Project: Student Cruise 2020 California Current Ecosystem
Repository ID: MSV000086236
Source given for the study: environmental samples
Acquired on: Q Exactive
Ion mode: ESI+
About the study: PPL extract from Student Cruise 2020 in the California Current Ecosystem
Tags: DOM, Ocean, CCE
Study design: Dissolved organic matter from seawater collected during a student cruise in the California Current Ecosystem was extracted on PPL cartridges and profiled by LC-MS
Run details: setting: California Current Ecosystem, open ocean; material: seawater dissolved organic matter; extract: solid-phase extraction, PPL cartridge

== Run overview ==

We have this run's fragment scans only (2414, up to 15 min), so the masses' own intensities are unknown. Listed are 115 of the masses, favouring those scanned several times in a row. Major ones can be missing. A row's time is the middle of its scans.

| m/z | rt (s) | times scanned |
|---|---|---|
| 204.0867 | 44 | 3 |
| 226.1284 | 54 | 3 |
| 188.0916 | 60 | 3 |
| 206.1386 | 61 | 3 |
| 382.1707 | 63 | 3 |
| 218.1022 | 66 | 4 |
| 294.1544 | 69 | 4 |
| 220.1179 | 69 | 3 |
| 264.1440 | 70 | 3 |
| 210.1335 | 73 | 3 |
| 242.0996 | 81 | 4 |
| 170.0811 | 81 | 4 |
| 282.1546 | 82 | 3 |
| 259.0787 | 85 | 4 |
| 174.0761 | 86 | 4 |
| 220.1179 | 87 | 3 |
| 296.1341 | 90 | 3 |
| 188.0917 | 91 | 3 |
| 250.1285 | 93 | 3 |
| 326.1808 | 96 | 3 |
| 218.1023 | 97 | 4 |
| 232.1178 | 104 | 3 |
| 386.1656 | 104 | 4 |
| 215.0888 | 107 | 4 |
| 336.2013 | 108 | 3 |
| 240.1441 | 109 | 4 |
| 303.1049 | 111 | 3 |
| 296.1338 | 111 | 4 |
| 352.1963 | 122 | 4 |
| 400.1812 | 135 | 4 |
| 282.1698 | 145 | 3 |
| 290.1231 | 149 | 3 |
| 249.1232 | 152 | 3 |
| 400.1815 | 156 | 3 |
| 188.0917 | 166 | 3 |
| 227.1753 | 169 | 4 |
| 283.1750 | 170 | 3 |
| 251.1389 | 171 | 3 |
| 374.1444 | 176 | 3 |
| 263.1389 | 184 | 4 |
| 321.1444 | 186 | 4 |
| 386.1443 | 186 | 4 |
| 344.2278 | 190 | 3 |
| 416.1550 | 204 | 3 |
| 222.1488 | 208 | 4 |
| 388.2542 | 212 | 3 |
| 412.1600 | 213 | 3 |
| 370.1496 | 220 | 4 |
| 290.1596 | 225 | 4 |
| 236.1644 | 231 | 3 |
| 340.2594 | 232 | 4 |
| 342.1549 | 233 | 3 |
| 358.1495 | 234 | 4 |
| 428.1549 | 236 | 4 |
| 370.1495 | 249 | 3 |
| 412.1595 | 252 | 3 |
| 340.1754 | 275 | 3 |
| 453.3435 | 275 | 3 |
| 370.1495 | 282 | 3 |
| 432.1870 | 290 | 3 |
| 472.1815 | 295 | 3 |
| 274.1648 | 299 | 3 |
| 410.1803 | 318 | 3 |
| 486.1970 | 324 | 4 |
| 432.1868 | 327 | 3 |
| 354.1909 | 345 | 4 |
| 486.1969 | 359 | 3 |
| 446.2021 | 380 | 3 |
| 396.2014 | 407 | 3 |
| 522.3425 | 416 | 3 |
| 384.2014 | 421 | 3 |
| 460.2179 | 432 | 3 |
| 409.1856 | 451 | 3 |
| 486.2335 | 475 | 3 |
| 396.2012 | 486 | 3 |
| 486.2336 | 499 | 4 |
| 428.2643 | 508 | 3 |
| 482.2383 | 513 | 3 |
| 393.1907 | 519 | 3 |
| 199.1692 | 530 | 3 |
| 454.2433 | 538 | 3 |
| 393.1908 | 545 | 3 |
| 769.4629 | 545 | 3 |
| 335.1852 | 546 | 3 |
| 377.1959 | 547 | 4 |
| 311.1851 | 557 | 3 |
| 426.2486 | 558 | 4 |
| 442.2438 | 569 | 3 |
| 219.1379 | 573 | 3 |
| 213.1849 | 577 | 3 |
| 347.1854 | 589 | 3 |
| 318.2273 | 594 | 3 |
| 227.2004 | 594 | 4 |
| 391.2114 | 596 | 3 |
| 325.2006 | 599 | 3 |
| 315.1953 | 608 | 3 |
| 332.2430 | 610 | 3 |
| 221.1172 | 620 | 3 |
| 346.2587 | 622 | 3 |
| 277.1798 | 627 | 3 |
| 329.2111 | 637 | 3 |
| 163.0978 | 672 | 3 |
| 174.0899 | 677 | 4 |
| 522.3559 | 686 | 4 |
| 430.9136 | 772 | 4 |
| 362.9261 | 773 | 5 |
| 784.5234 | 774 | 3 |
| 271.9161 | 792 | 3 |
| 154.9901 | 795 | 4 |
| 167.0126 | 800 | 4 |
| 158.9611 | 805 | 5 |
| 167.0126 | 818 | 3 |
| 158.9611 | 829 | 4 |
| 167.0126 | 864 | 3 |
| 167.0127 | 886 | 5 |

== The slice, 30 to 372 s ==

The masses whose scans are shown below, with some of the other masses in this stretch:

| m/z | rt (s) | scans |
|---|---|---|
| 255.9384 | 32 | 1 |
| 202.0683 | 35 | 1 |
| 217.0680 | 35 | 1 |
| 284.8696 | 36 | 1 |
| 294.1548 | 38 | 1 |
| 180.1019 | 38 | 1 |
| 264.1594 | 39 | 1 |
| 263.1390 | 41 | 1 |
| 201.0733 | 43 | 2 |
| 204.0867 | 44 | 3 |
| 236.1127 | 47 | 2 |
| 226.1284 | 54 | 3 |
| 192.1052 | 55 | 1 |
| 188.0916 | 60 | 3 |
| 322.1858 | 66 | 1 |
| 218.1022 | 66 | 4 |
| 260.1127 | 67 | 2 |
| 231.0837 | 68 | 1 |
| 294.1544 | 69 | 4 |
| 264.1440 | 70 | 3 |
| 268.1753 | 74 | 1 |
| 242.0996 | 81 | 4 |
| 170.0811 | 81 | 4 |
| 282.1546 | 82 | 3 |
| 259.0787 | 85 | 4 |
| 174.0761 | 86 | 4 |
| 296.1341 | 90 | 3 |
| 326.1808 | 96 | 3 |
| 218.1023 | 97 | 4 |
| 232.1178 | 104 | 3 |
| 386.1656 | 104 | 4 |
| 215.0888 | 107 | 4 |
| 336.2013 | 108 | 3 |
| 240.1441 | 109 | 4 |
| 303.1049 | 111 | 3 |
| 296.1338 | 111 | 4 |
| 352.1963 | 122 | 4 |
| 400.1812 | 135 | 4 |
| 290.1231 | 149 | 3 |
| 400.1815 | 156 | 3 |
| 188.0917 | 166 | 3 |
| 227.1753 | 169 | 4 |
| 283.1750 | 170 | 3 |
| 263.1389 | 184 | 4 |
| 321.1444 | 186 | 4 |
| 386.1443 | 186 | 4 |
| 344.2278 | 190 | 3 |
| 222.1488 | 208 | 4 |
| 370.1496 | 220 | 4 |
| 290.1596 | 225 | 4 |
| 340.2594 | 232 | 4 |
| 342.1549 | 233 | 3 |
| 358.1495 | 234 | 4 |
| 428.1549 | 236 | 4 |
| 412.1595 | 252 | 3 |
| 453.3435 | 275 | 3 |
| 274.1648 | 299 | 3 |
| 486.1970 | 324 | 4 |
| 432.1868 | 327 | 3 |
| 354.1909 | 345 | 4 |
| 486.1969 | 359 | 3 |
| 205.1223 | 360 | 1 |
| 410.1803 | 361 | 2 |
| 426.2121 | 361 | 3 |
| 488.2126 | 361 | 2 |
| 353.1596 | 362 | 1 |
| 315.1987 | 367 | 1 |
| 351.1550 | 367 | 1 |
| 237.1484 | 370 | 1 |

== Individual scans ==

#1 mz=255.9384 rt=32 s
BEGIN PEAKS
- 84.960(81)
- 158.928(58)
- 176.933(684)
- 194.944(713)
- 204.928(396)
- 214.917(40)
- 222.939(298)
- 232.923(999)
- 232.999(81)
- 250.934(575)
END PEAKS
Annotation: Likely inorganic or metal-containing ion. Estimated probability 0.80.

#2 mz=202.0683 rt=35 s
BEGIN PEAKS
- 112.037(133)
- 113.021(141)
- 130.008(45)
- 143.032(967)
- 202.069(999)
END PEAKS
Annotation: [M+Na]+ of C6H13NO5; best candidate, uncertain: Glucosamine, NC1C(O)OC(CO)C(O)C1O. Estimated probability 0.57. Likely class: Organooxygen compounds.
Peak formulas, by exact mass:
- 202.069 = C6H13NNaO5+ (precursor)
- 143.032 = C4H8NaO4+ (loss of C2H5NO)
- 113.021 = C3H6NaO3+ (loss of C3H7NO2)
- 112.037 = C3H7NNaO2+ (loss of C3H6O3)
Possible structures for C6H13NO5 [M+Na]+ (probability):
- Glucosamine, NC1C(O)OC(CO)C(O)C1O 0.57
- 2-amino-3,4,5,6-tetrahydroxyhexanal, NC(C=O)C(O)C(O)C(O)CO 0.10
- other 0.33

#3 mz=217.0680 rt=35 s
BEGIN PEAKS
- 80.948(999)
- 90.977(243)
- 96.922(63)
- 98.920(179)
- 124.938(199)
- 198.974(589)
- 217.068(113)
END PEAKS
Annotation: Likely inorganic or metal-containing ion. Estimated probability 0.80.

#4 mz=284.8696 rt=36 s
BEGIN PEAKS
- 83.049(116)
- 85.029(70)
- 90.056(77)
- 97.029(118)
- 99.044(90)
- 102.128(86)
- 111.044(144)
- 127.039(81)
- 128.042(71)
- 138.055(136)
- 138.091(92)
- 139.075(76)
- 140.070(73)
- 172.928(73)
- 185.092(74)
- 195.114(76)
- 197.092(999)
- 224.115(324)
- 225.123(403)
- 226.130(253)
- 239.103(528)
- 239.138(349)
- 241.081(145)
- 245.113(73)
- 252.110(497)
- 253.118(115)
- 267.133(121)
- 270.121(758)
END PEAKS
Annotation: Fragments with one fitting formula: 83.049 C5H7O+.

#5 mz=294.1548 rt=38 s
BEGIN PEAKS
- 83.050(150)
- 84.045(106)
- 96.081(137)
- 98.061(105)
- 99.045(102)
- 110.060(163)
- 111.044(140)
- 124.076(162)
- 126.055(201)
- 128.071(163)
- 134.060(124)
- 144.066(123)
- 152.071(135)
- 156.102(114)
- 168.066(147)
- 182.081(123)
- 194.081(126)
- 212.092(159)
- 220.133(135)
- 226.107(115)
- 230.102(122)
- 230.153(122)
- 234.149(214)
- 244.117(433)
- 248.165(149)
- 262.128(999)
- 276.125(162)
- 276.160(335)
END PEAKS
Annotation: Ion formula probably C12H24NO7+.

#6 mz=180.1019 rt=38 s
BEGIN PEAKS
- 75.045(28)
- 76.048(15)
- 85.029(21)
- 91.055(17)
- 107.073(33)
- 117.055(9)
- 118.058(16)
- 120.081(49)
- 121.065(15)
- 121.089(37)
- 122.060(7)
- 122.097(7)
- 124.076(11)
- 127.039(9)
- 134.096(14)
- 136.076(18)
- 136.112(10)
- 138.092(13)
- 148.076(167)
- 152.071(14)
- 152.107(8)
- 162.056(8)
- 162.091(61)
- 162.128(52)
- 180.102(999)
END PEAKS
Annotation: C10H14NO2+; most likely C10H13NO2 as [M+H]+. No structure assigned. Estimated probability 0.84.
Peak formulas, by exact mass:
- 180.102 = C10H14NO2+ (precursor)
- 152.107 = C9H14NO+ (loss of CO)
- 152.071 = C8H10NO2+ (loss of C2H4)
- 148.076 = C9H10NO+ (loss of CH4O)
- 138.092 = C8H12NO+ (loss of C2H2O)
- 136.112 = C9H14N+ (loss of CO2)
- 136.076 = C8H10NO+ (loss of C2H4O)
- 134.096 = C9H12N+ (loss of CH2O2)
- 124.076 = C7H10NO+ (loss of C3H4O)
- 122.097 = C8H12N+ (loss of C2H2O2)
- 122.060 = C7H8NO+ (loss of C3H6O)
- 121.089 = C8H11N+•
- 121.065 = C8H9O+ (loss of C2H5NO)
- 120.081 = C8H10N+ (loss of C2H4O2)
- 107.073 = C7H9N+•
- 91.055 = C7H7+ (loss of C3H7NO2)
- 85.029 = C4H5O2+ (loss of C6H9N)
- 75.045 = C3H7O2+

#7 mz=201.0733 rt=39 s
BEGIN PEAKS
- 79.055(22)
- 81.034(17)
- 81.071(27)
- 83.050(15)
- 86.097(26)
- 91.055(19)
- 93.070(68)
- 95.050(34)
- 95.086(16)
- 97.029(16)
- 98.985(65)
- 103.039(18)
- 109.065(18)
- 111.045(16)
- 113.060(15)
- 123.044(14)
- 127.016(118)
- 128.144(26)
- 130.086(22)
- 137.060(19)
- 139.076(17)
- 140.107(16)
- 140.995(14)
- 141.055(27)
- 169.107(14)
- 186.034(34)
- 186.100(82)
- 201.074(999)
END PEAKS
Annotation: Fragments with one fitting formula: 103.039 C4H7O3+, 91.055 C7H7+.

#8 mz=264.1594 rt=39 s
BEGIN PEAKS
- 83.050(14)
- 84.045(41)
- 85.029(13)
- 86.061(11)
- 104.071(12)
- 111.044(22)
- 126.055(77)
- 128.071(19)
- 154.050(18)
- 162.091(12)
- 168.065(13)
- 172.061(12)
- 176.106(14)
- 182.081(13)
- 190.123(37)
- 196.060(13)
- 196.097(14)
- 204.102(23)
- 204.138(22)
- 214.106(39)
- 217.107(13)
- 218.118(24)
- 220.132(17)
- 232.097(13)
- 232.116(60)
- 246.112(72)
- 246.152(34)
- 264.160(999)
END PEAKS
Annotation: Ion formula probably C15H22NO3+. Estimated probability 0.76.
Peak formulas, by exact mass:
- 264.160 = C15H22NO3+ (precursor)
- 218.118 = C13H16NO2+ (loss of C2H6O)
- 204.138 = C13H18NO+ (loss of C2H4O2)
- 204.102 = C12H14NO2+ (loss of C3H8O)
- 196.097 = C10H14NO3+ (loss of C5H8)
- 190.123 = C12H16NO+ (loss of C3H6O2)
- 182.081 = C9H12NO3+ (loss of C6H10)
- 168.065 = C8H10NO3+ (loss of C7H12)
- 162.091 = C10H12NO+
- 154.050 = C7H8NO3+
- 128.071 = C6H10NO2+
- 126.055 = C6H8NO2+
- 111.044 = C6H7O2+
- 104.071 = C4H10NO2+
- 86.061 = C4H8NO+
- 85.029 = C4H5O2+
- 84.045 = C4H6NO+
- 83.050 = C5H7O+

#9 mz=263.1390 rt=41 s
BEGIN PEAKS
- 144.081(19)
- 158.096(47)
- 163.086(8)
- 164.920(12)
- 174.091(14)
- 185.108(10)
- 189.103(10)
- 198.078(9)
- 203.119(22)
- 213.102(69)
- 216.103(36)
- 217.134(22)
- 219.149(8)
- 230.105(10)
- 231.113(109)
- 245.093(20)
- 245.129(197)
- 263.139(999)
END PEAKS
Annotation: C14H19N2O3+; most likely C14H18N2O3 as [M+H]+. No structure assigned. Estimated probability 0.88.
Peak formulas, by exact mass:
- 263.139 = C14H19N2O3+ (precursor)
- 245.129 = C14H17N2O2+ (loss of H2O)
- 231.113 = C13H15N2O2+ (loss of CH4O)
- 219.149 = C13H19N2O+ (loss of CO2)
- 217.134 = C13H17N2O+ (loss of CH2O2)
- 216.103 = C13H14NO2+ (loss of CH5NO)
- 213.102 = C13H13N2O+
- 203.119 = C12H15N2O+ (loss of C2H4O2)
- 189.103 = C11H13N2O+ (loss of C3H6O2)
- 185.108 = C12H13N2+ (loss of C2H6O3)
- 174.091 = C11H12NO+ (loss of C3H7NO2)
- 163.086 = C9H11N2O+
- 158.096 = C11H12N+
- 144.081 = C10H10N+

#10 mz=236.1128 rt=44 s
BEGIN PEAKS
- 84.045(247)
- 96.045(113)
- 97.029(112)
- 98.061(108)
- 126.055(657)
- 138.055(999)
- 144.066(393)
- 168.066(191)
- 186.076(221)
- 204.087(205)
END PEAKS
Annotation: [M+H]+ of C9H17NO6; probably Methyl 2-acetamido-2-deoxy-glucopyranoside, COC1OC(CO)C(O)C(O)C1NC(C)=O or a near isomer. Estimated probability 0.78. Likely class: Organooxygen compounds.
Peak formulas, by exact mass:
- 204.087 = C8H14NO5+ (loss of CH4O)
- 186.076 = C8H12NO4+
- 168.066 = C8H10NO3+
- 144.066 = C6H10NO3+ (loss of C3H8O3)
- 138.055 = C7H8NO2+
- 126.055 = C6H8NO2+
- 98.061 = C5H8NO+
- 97.029 = C5H5O2+
- 96.045 = C5H6NO+
- 84.045 = C4H6NO+

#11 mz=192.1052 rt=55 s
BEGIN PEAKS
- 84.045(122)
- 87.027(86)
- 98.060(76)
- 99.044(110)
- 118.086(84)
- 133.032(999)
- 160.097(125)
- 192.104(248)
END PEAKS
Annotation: Ion formula probably C8H18NO2S+. Estimated probability 0.85.
Peak formulas, by exact mass:
- 192.104 = C8H18NO2S+ (precursor)
- 133.032 = C5H9O2S+ (loss of C3H9N)
- 118.086 = C5H12NO2+ (loss of C3H6S)
- 99.044 = C5H7O2+
- 98.060 = C5H8NO+
- 87.027 = C4H7S+
- 84.045 = C4H6NO+

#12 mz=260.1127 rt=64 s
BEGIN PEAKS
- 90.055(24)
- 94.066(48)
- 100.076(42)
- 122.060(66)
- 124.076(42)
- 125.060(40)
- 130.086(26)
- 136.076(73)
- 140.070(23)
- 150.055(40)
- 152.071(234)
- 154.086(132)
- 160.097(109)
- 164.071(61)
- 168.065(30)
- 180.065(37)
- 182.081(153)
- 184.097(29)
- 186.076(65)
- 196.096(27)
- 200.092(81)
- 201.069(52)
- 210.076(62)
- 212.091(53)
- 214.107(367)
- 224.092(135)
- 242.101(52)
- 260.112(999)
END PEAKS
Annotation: Losses from the precursor: 2 H2O to 224.092, CH2O2 to 214.107, C2H4O2 to 200.092. Fragments with one fitting formula: 152.071 C8H10NO2+, 136.076 C8H10NO+, 130.086 C6H12NO2+, 125.060 C7H9O2+, 124.076 C7H10NO+, 122.060 C7H8NO+, 100.076 C5H10NO+, 94.066 C6H8N+, 90.055 C3H8NO2+.

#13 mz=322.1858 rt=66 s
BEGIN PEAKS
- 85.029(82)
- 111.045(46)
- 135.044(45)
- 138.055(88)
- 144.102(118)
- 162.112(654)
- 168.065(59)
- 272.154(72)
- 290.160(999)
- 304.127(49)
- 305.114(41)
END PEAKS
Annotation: Ion formula probably C14H28NO7+. Estimated probability 0.51.
Peak formulas, by exact mass:
- 290.160 = C13H24NO6+ (loss of CH4O)
- 168.065 = C8H10NO3+
- 162.112 = C7H16NO3+
- 144.102 = C7H14NO2+
- 138.055 = C7H8NO2+
- 135.044 = C8H7O2+
- 111.045 = C6H7O2+
- 85.029 = C4H5O2+

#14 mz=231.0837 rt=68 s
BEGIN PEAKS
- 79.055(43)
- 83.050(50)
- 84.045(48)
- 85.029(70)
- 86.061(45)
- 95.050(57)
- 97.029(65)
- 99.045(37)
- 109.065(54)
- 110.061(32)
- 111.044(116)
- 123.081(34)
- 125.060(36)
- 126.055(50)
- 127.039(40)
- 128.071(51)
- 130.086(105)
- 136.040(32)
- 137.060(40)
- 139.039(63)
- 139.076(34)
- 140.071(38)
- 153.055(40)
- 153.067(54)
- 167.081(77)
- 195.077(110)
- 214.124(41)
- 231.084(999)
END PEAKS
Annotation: C8H16NaO6+; most likely C8H16O6 as [M+Na]+. No structure assigned. Estimated probability 0.71.
Peak formulas, by exact mass:
- 231.084 = C8H16NaO6+ (precursor)
- 153.055 = C8H9O3+
- 139.076 = C8H11O2+
- 139.039 = C7H7O3+
- 137.060 = C8H9O2+
- 127.039 = C6H7O3+
- 125.060 = C7H9O2+
- 123.081 = C8H11O+
- 111.044 = C6H7O2+
- 109.065 = C7H9O+
- 99.045 = C5H7O2+
- 97.029 = C5H5O2+
- 95.050 = C6H7O+
- 85.029 = C4H5O2+
- 83.050 = C5H7O+
- 79.055 = C6H7+

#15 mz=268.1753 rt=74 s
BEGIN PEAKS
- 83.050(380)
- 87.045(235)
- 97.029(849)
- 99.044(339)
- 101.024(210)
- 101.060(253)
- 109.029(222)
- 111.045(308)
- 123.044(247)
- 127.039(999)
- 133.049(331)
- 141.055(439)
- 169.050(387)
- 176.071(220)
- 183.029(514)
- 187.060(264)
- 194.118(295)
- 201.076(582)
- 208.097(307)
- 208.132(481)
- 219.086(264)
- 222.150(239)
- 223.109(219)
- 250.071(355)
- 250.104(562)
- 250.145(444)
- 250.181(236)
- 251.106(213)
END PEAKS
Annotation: Ion formula probably C11H26NO6+. The call may need more than this one scan. Estimated probability 0.81.
Peak formulas, by exact mass:
- 141.055 = C7H9O3+
- 133.049 = C5H9O4+
- 127.039 = C6H7O3+
- 123.044 = C7H7O2+
- 111.045 = C6H7O2+
- 109.029 = C6H5O2+
- 101.060 = C5H9O2+
- 101.024 = C4H5O3+
- 99.044 = C5H7O2+
- 97.029 = C5H5O2+
- 87.045 = C4H7O2+
- 83.050 = C5H7O+

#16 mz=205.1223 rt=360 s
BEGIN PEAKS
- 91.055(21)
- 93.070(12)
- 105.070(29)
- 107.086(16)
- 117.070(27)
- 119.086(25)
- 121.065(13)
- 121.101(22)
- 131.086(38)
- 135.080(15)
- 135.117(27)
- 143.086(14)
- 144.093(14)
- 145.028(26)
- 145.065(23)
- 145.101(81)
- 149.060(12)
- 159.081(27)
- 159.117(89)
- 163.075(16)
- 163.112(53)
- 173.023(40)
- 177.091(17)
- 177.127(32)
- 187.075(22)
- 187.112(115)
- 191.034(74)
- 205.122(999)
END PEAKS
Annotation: Composition C13H17O2+; not identified further. Estimated probability 1.00.
Peak formulas, by exact mass:
- 205.122 = C13H17O2+ (precursor)
- 187.112 = C13H15O+ (loss of H2O)
- 177.127 = C12H17O+ (loss of CO)
- 177.091 = C11H13O2+ (loss of C2H4)
- 163.112 = C11H15O+ (loss of C2H2O)
- 163.075 = C10H11O2+ (loss of C3H6)
- 159.117 = C12H15+ (loss of CH2O2)
- 159.081 = C11H11O+ (loss of C2H6O)
- 149.060 = C9H9O2+ (loss of C4H8)
- 145.101 = C11H13+ (loss of C2H4O2)
- 145.065 = C10H9O+ (loss of C3H8O)
- 144.093 = C11H12+•
- 143.086 = C11H11+ (loss of C2H6O2)
- 135.117 = C10H15+ (loss of C3H2O2)
- 135.080 = C9H11O+ (loss of C4H6O)
- 131.086 = C10H11+ (loss of C3H6O2)
- 121.101 = C9H13+ (loss of C4H4O2)
- 121.065 = C8H9O+ (loss of C5H8O)
- 119.086 = C9H11+ (loss of C4H6O2)
- 117.070 = C9H9+ (loss of C4H8O2)
- 107.086 = C8H11+ (loss of C5H6O2)
- 105.070 = C8H9+
- 93.070 = C7H9+
- 91.055 = C7H7+

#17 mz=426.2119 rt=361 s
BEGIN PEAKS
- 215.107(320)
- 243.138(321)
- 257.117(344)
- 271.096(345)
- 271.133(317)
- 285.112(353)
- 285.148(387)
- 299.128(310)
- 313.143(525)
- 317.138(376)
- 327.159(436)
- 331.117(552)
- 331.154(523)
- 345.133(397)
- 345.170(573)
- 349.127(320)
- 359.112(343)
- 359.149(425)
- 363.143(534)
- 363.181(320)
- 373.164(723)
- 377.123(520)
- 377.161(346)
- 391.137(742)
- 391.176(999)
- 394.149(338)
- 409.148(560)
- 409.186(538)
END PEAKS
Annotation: C21H32NO8+; most likely C21H28O8 as [M+NH4]+. No structure assigned. Estimated probability 0.97.
Peak formulas, by exact mass:
- 409.186 = C21H29O8+ (loss of NH3)
- 391.176 = C21H27O7+ (loss of H2O + NH3)
- 377.161 = C20H25O7+
- 363.181 = C20H27O6+ (loss of CH5NO2)
- 359.149 = C20H23O6+
- 345.170 = C20H25O5+
- 331.154 = C19H23O5+
- 327.159 = C20H23O4+
- 317.138 = C18H21O5+
- 313.143 = C19H21O4+
- 285.148 = C18H21O3+
- 243.138 = C16H19O2+
- 215.107 = C14H15O2+

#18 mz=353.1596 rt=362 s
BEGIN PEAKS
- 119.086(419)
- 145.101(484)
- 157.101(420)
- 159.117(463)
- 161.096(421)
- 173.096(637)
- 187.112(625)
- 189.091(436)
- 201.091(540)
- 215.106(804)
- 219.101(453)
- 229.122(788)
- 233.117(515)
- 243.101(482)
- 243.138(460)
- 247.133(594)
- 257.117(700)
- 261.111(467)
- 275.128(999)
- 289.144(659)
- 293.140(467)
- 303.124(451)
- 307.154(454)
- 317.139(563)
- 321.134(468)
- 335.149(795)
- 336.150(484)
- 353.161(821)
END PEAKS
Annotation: C18H25O7+; most likely C18H24O7 as [M+H]+. No structure assigned. Estimated probability 0.94.
Peak formulas, by exact mass:
- 353.161 = C18H25O7+ (precursor)
- 335.149 = C18H23O6+ (loss of H2O)
- 321.134 = C17H21O6+ (loss of CH4O)
- 317.139 = C18H21O5+ (loss of 2 H2O)
- 307.154 = C17H23O5+ (loss of CH2O2)
- 303.124 = C17H19O5+
- 293.140 = C16H21O5+ (loss of C2H4O2)
- 289.144 = C17H21O4+ (loss of CH2O2 + H2O)
- 275.128 = C16H19O4+ (loss of C2H6O3)
- 257.117 = C16H17O3+
- 247.133 = C15H19O3+
- 243.138 = C16H19O2+
- 233.117 = C14H17O3+
- 229.122 = C15H17O2+
- 215.106 = C14H15O2+
- 201.091 = C13H13O2+
- 189.091 = C12H13O2+
- 187.112 = C13H15O+
- 173.096 = C12H13O+
- 161.096 = C11H13O+
- 159.117 = C12H15+
- 157.101 = C12H13+
- 145.101 = C11H13+
- 119.086 = C9H11+

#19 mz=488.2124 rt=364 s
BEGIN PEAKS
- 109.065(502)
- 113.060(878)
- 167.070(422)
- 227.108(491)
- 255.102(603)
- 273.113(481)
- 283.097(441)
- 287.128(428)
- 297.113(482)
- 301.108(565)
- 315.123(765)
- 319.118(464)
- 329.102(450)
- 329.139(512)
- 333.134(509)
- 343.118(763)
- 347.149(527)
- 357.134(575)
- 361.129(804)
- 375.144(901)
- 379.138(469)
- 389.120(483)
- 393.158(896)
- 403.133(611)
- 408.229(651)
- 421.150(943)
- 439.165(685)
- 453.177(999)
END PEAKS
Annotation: C22H34NO11+; most likely C22H30O11 as [M+NH4]+. No structure assigned. Estimated probability 0.94.
Peak formulas, by exact mass:
- 453.177 = C22H29O10+ (loss of H2O + NH3)
- 421.150 = C21H25O9+
- 375.144 = C20H23O7+
- 361.129 = C19H21O7+
- 357.134 = C20H21O6+
- 347.149 = C19H23O6+
- 343.118 = C19H19O6+
- 329.139 = C19H21O5+
- 255.102 = C16H15O3+
- 227.108 = C15H15O2+
- 167.070 = C9H11O3+
- 113.060 = C6H9O2+
- 109.065 = C7H9O+

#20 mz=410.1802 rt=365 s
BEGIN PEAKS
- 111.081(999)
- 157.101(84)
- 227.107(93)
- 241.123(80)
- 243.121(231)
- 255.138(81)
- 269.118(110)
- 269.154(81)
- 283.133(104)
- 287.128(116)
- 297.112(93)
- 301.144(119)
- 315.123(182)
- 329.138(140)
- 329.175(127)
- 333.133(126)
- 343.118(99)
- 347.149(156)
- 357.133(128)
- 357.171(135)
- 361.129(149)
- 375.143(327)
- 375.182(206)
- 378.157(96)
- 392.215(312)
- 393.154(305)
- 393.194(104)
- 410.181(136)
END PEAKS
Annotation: C20H28NO8+; most likely C20H24O8 as [M+NH4]+. No structure assigned. Estimated probability 0.91.
Peak formulas, by exact mass:
- 410.181 = C20H28NO8+ (precursor)
- 393.154 = C20H25O8+ (loss of NH3)
- 361.129 = C19H21O7+
- 347.149 = C19H23O6+ (loss of CH5NO2)
- 343.118 = C19H19O6+
- 333.133 = C18H21O6+ (loss of C2H7NO2)
- 329.138 = C19H21O5+
- 315.123 = C18H19O5+
- 301.144 = C18H21O4+
- 297.112 = C18H17O4+
- 287.128 = C17H19O4+
- 283.133 = C18H19O3+
- 269.154 = C18H21O2+
- 269.118 = C17H17O3+
- 255.138 = C17H19O2+
- 241.123 = C16H17O2+
- 227.107 = C15H15O2+
- 157.101 = C12H13+
- 111.081 = C7H11O+

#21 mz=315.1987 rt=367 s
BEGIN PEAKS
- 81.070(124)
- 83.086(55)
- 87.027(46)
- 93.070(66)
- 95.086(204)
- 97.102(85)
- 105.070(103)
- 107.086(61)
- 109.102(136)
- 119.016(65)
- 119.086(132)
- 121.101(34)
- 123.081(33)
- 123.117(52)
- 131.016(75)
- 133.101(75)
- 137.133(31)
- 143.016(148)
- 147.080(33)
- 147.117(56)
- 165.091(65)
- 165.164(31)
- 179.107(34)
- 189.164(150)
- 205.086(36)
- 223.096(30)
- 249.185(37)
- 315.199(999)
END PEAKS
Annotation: Formula only (level 4): ion C17H31O3S+; adduct uncertain.
Peak formulas, by exact mass:
- 315.199 = C17H31O3S+ (precursor)
- 249.185 = C16H25O2+
- 189.164 = C14H21+
- 179.107 = C11H15O2+
- 165.164 = C12H21+
- 165.091 = C10H13O2+
- 147.117 = C11H15+
- 147.080 = C10H11O+
- 143.016 = C6H7O2S+
- 137.133 = C10H17+
- 133.101 = C10H13+
- 131.016 = C5H7O2S+
- 123.117 = C9H15+
- 123.081 = C8H11O+
- 121.101 = C9H13+
- 119.086 = C9H11+
- 119.016 = C4H7O2S+
- 109.102 = C8H13+
- 107.086 = C8H11+
- 105.070 = C8H9+
- 97.102 = C7H13+
- 95.086 = C7H11+
- 93.070 = C7H9+
- 87.027 = C4H7S+
- 83.086 = C6H11+
- 81.070 = C6H9+

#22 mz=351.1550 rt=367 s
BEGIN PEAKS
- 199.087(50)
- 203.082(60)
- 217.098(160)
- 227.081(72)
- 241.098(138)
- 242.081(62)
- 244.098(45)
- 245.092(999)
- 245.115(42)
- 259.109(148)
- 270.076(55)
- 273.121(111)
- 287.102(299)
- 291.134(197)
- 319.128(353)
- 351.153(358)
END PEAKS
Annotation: Composition C17H23N2O6+; not identified further. Estimated probability 0.98.
Peak formulas, by exact mass:
- 351.153 = C17H23N2O6+ (precursor)
- 291.134 = C15H19N2O4+ (loss of C2H4O2)
- 273.121 = C12H19NO6+•
- 259.109 = C14H15N2O3+ (loss of C3H8O3)
- 245.115 = C10H17N2O5+
- 245.092 = C13H13N2O3+
- 244.098 = C14H14NO3+
- 242.081 = C14H12NO3+
- 241.098 = C14H13N2O2+
- 217.098 = C12H13N2O2+
- 203.082 = C11H11N2O2+
- 199.087 = C12H11N2O+

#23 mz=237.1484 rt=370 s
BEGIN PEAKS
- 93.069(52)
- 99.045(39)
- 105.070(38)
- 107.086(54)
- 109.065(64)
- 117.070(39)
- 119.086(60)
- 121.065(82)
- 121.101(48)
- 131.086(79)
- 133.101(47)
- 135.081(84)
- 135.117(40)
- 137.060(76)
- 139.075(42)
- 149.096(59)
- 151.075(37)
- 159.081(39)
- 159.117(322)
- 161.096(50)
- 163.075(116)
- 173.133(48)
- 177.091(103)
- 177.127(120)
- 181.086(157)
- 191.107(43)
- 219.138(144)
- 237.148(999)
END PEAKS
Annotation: C14H21O3+; most likely C14H20O3 as [M+H]+. No structure assigned. Estimated probability 0.90.
Peak formulas, by exact mass:
- 237.148 = C14H21O3+ (precursor)
- 219.138 = C14H19O2+ (loss of H2O)
- 191.107 = C12H15O2+ (loss of C2H6O)
- 181.086 = C10H13O3+ (loss of C4H8)
- 177.127 = C12H17O+ (loss of C2H4O2)
- 177.091 = C11H13O2+ (loss of C3H8O)
- 173.133 = C13H17+ (loss of CH2O2 + H2O)
- 163.075 = C10H11O2+ (loss of C4H10O)
- 161.096 = C11H13O+ (loss of C3H8O2)
- 159.117 = C12H15+ (loss of C2H6O3)
- 159.081 = C11H11O+
- 151.075 = C9H11O2+ (loss of C5H10O)
- 149.096 = C10H13O+ (loss of C4H8O2)
- 139.075 = C8H11O2+ (loss of C6H10O)
- 137.060 = C8H9O2+
- 135.117 = C10H15+
- 135.081 = C9H11O+
- 133.101 = C10H13+
- 131.086 = C10H11+
- 121.101 = C9H13+
- 121.065 = C8H9O+
- 119.086 = C9H11+
- 117.070 = C9H9+
- 109.065 = C7H9O+
- 107.086 = C8H11+
- 105.070 = C8H9+
- 99.045 = C5H7O2+
- 93.069 = C7H9+

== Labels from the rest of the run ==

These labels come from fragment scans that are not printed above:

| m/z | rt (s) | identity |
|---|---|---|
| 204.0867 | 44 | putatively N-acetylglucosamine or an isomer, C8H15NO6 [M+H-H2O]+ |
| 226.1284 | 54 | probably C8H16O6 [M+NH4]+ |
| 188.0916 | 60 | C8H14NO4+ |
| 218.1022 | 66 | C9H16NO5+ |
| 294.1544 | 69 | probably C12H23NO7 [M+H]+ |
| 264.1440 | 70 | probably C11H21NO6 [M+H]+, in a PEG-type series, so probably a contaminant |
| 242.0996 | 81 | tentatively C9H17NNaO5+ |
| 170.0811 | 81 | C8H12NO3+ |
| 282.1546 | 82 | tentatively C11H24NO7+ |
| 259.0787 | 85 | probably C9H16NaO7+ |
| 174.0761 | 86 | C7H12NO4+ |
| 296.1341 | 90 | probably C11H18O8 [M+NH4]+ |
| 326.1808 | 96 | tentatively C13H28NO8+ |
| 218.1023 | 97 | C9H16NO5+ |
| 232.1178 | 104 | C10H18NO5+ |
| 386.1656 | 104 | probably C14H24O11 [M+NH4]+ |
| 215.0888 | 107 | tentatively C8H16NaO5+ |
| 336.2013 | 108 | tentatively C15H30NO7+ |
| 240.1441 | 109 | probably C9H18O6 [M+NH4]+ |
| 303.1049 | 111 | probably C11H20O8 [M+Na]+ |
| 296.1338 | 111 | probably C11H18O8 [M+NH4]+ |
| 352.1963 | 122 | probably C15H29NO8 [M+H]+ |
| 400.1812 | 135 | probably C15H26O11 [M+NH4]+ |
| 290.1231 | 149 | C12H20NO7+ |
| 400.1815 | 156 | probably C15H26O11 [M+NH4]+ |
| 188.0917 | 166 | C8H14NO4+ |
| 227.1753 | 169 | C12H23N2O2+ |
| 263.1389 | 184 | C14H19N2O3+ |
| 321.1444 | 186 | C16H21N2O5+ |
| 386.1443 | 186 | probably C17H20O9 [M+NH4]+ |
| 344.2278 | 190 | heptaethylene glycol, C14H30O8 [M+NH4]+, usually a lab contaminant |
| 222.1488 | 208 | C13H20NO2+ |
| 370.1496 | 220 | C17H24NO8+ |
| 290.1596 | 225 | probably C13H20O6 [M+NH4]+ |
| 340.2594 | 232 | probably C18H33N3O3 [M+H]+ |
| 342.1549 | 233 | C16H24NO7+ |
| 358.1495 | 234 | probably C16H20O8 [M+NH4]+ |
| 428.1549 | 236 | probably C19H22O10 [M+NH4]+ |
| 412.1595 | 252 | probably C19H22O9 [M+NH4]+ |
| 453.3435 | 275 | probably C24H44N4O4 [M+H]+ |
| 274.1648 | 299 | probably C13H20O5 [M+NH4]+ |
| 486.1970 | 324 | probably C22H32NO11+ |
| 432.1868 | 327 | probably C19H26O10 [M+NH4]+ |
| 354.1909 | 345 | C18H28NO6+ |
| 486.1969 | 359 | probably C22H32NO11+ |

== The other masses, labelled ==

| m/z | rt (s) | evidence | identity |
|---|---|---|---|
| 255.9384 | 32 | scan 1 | probably an inorganic or metal-containing ion |
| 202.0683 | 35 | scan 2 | tentatively Glucosamine, C6H13NO5 [M+Na]+ |
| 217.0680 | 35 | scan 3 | probably an inorganic or metal-containing ion |
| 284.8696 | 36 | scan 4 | unknown |
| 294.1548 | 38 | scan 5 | tentatively C12H24NO7+ |
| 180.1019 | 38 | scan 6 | probably C10H13NO2 [M+H]+ |
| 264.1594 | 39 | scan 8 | tentatively C15H22NO3+ |
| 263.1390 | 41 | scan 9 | probably C14H18N2O3 [M+H]+ |
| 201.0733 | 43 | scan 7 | unknown |
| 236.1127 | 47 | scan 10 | likely Methyl 2-acetamido-2-deoxy-glucopyranoside or an isomer, C9H17NO6 [M+H]+ |
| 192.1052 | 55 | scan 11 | tentatively C8H18NO2S+ |
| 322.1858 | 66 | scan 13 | tentatively C14H28NO7+ |
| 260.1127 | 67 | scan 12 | unknown |
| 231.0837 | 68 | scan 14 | probably C8H16O6 [M+Na]+ |
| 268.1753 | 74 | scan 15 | tentatively C11H26NO6+ |
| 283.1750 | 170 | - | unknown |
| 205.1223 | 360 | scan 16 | C13H17O2+ |
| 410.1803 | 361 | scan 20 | probably C20H24O8 [M+NH4]+ |
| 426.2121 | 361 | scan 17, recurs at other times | probably C21H28O8 [M+NH4]+ (perhaps background, or a peak's tail) |
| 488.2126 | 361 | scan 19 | probably C22H30O11 [M+NH4]+ |
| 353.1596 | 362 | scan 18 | probably C18H24O7 [M+H]+ |
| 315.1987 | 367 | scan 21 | C17H31O3S+ |
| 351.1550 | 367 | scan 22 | C17H23N2O6+ |
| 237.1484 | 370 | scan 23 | probably C14H20O3 [M+H]+ |